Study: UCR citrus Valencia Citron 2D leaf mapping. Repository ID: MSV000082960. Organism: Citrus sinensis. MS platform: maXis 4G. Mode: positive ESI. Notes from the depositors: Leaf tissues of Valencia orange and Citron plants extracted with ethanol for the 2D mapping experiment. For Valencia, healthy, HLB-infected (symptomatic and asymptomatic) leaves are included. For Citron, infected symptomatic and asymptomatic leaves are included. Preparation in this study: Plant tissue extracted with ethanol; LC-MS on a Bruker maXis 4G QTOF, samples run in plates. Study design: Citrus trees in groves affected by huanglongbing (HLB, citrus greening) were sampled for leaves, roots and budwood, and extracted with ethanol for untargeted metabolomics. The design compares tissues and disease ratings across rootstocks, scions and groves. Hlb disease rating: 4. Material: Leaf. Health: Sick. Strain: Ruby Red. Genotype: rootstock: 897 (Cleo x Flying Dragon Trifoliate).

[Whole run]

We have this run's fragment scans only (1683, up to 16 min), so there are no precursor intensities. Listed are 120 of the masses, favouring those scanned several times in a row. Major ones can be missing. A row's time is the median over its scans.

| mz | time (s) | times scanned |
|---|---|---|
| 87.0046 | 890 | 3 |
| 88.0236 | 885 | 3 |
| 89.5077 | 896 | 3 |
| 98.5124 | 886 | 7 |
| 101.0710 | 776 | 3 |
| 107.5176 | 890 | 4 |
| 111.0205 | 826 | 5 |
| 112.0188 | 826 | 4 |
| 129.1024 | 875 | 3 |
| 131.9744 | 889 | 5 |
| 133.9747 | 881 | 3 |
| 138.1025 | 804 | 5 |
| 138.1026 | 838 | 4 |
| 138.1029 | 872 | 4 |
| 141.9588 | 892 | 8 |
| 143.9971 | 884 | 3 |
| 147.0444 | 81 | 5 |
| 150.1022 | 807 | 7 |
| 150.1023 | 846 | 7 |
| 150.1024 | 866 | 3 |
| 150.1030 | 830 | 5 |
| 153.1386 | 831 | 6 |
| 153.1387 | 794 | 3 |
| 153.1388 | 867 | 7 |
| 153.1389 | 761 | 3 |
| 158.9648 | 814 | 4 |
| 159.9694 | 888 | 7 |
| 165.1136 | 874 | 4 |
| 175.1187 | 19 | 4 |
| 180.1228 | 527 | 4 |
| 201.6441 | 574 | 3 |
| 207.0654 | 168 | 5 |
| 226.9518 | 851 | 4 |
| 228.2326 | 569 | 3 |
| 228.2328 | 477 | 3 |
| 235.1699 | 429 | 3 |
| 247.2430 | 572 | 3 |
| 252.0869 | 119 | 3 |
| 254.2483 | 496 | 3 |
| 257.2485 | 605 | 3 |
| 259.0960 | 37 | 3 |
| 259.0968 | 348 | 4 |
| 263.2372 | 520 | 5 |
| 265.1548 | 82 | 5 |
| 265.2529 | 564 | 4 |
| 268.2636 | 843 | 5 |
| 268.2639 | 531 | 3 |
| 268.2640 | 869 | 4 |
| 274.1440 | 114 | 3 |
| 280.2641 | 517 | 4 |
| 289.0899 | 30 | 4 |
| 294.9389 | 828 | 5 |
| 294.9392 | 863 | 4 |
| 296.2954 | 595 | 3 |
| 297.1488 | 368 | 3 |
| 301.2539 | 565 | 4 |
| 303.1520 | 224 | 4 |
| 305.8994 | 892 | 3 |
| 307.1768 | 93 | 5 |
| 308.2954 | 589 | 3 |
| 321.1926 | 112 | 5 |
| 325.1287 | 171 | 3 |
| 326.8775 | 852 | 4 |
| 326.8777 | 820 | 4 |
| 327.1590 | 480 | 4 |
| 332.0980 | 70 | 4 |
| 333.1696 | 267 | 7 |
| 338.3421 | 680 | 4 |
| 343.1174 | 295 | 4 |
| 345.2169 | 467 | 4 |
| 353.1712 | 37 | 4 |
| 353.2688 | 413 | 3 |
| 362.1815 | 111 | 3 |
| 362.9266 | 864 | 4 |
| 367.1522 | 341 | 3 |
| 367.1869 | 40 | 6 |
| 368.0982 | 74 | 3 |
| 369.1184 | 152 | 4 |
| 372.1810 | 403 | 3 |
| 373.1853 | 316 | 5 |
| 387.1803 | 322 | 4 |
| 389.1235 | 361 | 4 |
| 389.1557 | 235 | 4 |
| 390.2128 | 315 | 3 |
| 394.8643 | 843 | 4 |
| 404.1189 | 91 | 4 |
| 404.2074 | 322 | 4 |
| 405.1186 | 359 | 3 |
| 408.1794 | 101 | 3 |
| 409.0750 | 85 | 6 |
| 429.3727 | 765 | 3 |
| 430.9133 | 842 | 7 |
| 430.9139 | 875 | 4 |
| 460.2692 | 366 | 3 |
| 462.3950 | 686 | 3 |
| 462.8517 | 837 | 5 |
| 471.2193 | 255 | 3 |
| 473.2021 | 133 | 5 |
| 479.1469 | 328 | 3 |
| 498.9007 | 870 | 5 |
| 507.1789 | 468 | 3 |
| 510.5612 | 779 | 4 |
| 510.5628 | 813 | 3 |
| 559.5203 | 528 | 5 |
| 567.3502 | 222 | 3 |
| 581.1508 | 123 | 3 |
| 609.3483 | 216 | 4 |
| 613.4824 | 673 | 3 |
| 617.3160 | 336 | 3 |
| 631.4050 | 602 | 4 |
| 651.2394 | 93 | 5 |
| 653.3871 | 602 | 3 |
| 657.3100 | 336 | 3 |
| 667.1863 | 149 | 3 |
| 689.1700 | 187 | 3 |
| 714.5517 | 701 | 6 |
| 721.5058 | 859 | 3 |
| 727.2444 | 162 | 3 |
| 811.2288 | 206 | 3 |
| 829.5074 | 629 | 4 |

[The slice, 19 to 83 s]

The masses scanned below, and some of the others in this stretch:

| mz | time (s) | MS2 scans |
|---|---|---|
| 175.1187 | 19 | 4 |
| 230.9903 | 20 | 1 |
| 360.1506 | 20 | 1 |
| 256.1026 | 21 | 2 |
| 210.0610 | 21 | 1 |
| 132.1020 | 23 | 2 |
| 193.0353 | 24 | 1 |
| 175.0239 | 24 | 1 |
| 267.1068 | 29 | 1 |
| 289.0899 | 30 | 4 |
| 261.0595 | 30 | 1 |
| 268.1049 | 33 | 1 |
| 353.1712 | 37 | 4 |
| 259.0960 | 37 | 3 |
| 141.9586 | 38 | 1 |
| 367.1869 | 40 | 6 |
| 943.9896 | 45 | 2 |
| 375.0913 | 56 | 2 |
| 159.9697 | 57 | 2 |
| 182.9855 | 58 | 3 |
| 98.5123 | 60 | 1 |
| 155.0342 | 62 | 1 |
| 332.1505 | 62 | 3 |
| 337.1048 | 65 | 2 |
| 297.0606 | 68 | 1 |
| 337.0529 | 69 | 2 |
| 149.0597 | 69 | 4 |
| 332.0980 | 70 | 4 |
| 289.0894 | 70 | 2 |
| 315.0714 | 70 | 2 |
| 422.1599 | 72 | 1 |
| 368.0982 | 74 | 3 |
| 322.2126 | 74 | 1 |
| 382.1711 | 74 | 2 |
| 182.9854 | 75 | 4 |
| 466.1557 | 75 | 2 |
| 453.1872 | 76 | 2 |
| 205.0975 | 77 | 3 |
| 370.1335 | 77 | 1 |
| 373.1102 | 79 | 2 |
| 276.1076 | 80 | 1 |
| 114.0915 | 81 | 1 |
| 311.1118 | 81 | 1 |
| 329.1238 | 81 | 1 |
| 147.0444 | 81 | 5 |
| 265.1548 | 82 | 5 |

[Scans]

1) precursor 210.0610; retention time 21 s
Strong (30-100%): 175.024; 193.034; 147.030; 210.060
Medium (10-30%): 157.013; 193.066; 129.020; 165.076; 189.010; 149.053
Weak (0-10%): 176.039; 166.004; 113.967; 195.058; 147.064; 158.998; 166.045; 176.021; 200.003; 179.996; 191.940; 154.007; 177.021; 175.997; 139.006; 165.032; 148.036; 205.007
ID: Peaks explained: 193.034 C6H9O7+, 175.024 C6H7O6+. Composition C6H12NO7+; not identified further. (p = 0.98).
Candidates for C6H8O7 [M+NH4]+, with the chance of each: Citric acid, O=C(O)CC(O)(CC(=O)O)C(=O)O, p=0.26; not listed, p=0.74

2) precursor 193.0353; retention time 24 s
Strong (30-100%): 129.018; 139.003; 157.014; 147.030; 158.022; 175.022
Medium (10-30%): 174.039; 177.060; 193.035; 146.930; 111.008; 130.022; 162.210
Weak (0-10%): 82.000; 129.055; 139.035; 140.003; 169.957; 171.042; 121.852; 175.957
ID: Losses: H4O2 (two waters) to 157.014. Level 3: C6H8O7 | [M+H]+ | Citric acid or isomer | O=C(O)CC(O)(CC(=O)O)C(=O)O

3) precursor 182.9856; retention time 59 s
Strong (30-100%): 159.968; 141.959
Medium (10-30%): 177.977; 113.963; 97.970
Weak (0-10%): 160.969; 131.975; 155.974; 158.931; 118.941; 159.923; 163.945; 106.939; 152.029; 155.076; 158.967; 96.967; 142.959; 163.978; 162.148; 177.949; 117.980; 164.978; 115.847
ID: Likely inorganic or metal-containing ion. (p = 0.80)

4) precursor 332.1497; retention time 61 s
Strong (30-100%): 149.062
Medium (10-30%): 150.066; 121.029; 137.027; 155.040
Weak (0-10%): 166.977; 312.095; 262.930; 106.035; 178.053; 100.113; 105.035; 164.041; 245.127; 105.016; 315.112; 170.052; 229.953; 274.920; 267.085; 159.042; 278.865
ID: Composition C18H22NO5+; not identified further. This scan alone may not settle the call. Much of the strong signal is not assigned to this ion.

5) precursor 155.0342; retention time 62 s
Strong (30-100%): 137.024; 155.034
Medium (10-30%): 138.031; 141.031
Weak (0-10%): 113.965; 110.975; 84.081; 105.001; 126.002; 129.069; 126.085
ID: Ion C7H7O4+, likely [M+H]+ of C7H6O4; structure open. (p = 0.98).
Candidates for C7H6O4 [M+H]+, with the chance of each: 2,5-dihydroxybenzoic acid, O=C(O)c1cc(O)ccc1O, p=0.35; not listed, p=0.65

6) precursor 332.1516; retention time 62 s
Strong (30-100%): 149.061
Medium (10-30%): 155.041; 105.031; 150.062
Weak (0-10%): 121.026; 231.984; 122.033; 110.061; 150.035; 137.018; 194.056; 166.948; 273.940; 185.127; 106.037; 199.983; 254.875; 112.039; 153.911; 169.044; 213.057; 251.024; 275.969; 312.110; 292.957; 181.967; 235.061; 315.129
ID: Composition C18H22NO5+; not identified further. This scan alone may not settle the call. Much of the strong signal is not assigned to this ion.

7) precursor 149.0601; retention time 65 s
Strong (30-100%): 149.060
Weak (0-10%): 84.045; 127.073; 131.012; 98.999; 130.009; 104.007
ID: Ion formula probably C9H9O2+. This scan alone may not settle the call.

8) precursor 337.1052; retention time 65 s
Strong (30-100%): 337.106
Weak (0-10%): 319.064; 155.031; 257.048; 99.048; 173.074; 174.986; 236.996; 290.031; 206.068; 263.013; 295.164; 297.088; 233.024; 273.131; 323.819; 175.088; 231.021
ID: Composition C18H18NaO5+; not identified further. This ion alone may not settle the call.

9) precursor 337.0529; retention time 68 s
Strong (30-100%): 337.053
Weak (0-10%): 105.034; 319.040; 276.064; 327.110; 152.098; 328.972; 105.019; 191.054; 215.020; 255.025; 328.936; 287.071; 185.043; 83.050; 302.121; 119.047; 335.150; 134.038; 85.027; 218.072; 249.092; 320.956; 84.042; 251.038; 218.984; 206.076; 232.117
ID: Composition C13H14NaO9+; not identified further. This ion alone may not settle the call.

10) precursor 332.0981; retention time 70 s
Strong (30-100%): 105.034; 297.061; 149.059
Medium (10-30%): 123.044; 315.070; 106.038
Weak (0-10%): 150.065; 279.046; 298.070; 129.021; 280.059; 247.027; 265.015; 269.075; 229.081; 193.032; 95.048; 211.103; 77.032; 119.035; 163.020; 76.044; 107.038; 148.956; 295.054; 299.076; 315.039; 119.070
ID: Peaks explained: 297.061 C13H13O8+, 149.059 C9H9O2+, 105.034 C7H5O+. Ion formula probably C13H18NO9+. (p = 0.53)

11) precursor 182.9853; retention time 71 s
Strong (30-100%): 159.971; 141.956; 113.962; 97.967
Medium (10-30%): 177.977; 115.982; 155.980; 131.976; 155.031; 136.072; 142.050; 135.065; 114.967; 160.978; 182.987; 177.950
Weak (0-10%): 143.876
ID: Likely inorganic or metal-containing ion. (p = 0.80)

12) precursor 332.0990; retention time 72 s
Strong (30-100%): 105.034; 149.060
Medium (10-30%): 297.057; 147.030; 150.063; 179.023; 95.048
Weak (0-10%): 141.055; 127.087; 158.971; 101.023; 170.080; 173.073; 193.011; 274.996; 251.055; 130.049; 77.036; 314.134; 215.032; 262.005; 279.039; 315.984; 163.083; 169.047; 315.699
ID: Ion C13H18NO9+, likely [M+NH4]+ of C13H14O9; structure open. This scan alone may not settle the call. (p = 0.93).
Candidates for C13H14O9 [M+NH4]+, with the chance of each: 2-benzoyloxy-3,4,5-trihydroxyhexanedioic acid, O=C(OC(C(=O)O)C(O)C(O)C(O)C(=O)O)c1ccccc1, p=0.45; O=C(OC(C(O)C(=O)O)C(O)C(O)C(=O)O)c1ccccc1 (in silico), p=0.04; not listed, p=0.51

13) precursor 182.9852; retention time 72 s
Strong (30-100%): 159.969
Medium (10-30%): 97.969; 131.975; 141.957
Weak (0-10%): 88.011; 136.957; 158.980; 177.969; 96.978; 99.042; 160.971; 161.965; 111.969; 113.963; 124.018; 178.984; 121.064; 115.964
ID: Likely inorganic or metal-containing ion. (p = 0.80)

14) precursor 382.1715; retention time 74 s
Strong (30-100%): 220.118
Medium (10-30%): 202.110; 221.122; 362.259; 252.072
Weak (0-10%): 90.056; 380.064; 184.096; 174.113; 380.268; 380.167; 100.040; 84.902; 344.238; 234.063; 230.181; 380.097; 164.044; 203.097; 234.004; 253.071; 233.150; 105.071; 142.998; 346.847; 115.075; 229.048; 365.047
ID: Tentatively Zeatin-o-glucoside, CC(=CCNc1ncnc2nc[nH]c12)COC1OC(CO)C(O)C(O)C1O or a related isomer (C16H23N5O6, [M+H]+). This scan alone may not settle the call. (p = 0.54)

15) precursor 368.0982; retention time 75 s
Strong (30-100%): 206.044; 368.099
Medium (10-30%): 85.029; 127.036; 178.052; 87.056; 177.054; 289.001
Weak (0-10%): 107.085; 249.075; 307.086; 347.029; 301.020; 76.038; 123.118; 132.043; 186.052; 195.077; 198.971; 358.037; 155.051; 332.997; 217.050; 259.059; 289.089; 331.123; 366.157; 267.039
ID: Ion C16H18NO9+, likely [M+H]+ of C16H17NO9; structure open. This scan alone may not settle the call. (p = 0.92).
Candidates for C16H17NO9 [M+H]+, with the chance of each: Xanthurenate-8-O-glucoside, O=C(O)c1cc(O)c2cccc(OC3OC(CO)C(O)C(O)C3O)c2n1, p=0.15; not listed, p=0.85

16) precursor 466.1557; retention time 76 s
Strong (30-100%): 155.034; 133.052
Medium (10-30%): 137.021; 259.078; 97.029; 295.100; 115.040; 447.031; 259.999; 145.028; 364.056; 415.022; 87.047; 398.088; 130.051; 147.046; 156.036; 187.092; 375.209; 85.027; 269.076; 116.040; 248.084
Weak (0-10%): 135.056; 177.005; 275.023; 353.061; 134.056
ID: Peaks explained: 295.100 C11H19O9+, 155.034 C7H7O4+, 145.028 C9H5O2+, 115.040 C5H7O3+, 97.029 C5H5O2+, 85.027 C4H5O2+. Ion formula probably C18H28NO13+. (p = 0.71)

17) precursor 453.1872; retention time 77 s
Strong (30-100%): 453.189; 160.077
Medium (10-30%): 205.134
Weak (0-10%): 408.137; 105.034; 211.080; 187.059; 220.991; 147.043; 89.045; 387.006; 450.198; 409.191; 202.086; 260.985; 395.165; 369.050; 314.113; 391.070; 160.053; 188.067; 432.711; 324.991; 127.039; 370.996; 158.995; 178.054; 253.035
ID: Ion C21H29N2O9+, likely [M+H]+ of C21H28N2O9; structure open. This scan alone may not settle the call. (p = 0.90).
Candidates for C21H28N2O9 [M+H]+, with the chance of each: CN(C)CCc1c[nH]c2ccc(OC3OC(COC(=O)CC(=O)O)C(O)C(O)C3O)cc12 (in silico), p=0.10; CN(C)CCc1c[nH]c2cccc(OC3OC(COC(=O)CC(=O)O)C(O)C(O)C3O)c12 (in silico), p=0.05; not listed, p=0.85

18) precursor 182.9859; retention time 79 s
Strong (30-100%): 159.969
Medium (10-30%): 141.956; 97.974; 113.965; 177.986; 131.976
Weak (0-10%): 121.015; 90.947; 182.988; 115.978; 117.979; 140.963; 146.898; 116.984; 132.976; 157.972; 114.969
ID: Likely inorganic or metal-containing ion. (p = 0.80)

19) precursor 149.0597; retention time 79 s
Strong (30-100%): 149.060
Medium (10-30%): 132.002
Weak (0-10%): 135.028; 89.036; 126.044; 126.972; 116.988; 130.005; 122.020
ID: Ion formula probably C9H9O2+. This scan alone may not settle the call.

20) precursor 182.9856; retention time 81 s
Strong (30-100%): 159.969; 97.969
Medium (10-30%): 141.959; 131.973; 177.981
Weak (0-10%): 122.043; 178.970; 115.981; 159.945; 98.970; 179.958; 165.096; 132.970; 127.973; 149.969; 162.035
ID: Likely inorganic or metal-containing ion. (p = 0.80)

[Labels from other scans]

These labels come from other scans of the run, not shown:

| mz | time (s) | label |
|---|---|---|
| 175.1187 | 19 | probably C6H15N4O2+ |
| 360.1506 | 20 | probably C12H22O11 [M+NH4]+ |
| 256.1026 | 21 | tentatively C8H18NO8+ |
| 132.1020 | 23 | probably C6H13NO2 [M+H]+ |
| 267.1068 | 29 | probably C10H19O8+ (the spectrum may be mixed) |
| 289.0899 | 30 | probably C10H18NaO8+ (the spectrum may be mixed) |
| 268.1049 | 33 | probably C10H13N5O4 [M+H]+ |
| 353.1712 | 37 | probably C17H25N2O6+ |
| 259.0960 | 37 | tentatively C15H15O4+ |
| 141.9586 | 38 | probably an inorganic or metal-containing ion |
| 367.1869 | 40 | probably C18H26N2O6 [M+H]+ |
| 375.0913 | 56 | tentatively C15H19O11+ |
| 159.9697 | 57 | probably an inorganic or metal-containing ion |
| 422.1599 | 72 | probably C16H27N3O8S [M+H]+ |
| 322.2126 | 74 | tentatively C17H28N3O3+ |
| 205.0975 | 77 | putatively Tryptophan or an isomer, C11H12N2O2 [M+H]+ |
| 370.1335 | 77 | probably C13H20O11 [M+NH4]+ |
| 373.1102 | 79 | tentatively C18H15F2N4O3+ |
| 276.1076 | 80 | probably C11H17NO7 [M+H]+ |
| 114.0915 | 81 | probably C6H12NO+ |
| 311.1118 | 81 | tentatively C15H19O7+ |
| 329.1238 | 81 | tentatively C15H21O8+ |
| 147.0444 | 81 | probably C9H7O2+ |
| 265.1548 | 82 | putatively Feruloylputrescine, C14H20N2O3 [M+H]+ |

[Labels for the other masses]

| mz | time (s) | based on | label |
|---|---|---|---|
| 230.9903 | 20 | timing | probably [M+K]+ of the molecule that gives 193.0353 (tentatively Citric acid or an isomer) |
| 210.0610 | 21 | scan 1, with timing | probably [M+NH4]+ of the molecule that gives 193.0353 (tentatively Citric acid or an isomer) |
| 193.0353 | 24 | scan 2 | tentatively Citric acid or an isomer, C6H8O7 [M+H]+ |
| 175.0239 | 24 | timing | probably [M+H-H2O]+ of the molecule that gives 193.0353 (tentatively Citric acid or an isomer) |
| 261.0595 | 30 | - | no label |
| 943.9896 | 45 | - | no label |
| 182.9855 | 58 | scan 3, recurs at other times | probably an inorganic or metal-containing ion (perhaps background, or a peak's tail) |
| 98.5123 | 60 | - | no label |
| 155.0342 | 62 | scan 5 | probably C7H6O4 [M+H]+ |
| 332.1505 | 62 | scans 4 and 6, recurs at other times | probably C18H22NO5+ (the spectrum may be mixed) (perhaps background, or a peak's tail) |
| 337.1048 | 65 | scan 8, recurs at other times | probably C18H18NaO5+ (perhaps background, or a peak's tail) |
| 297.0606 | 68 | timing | probably [M+H-H2O]+ of the molecule that gives 332.0980 (C13H14O9) |
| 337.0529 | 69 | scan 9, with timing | probably [M+Na]+ of the molecule that gives 332.0980 (C13H14O9) |
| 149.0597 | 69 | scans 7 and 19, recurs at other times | tentatively C9H9O2+ (perhaps background, or a peak's tail) |
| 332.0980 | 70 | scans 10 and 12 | probably C13H14O9 [M+NH4]+ |
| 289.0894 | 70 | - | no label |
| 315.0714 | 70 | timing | probably [M+H]+ of the molecule that gives 332.0980 (C13H14O9) |
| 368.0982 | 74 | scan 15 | probably C16H17NO9 [M+H]+ |
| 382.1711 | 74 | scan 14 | tentatively Zeatin-o-glucoside or an isomer, C16H23N5O6 [M+H]+ |
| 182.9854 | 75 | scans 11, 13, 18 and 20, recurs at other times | probably an inorganic or metal-containing ion (perhaps background, or a peak's tail) |
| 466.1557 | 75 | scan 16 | tentatively C18H28NO13+ |
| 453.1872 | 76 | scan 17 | probably C21H28N2O9 [M+H]+ |

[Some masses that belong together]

- At 24 s, 4 masses probably come from one molecule, tentatively Citric acid or an isomer (C6H8O7): 193.0353 [M+H]+, 210.0610 [M+NH4]+, 230.9903 [M+K]+ and 175.0239 [M+H-H2O]+.
- At 70 s, 4 masses probably come from one molecule, C13H14O9: 332.0980 [M+NH4]+, 315.0714 [M+H]+, 337.0529 [M+Na]+ and 297.0606 [M+H-H2O]+.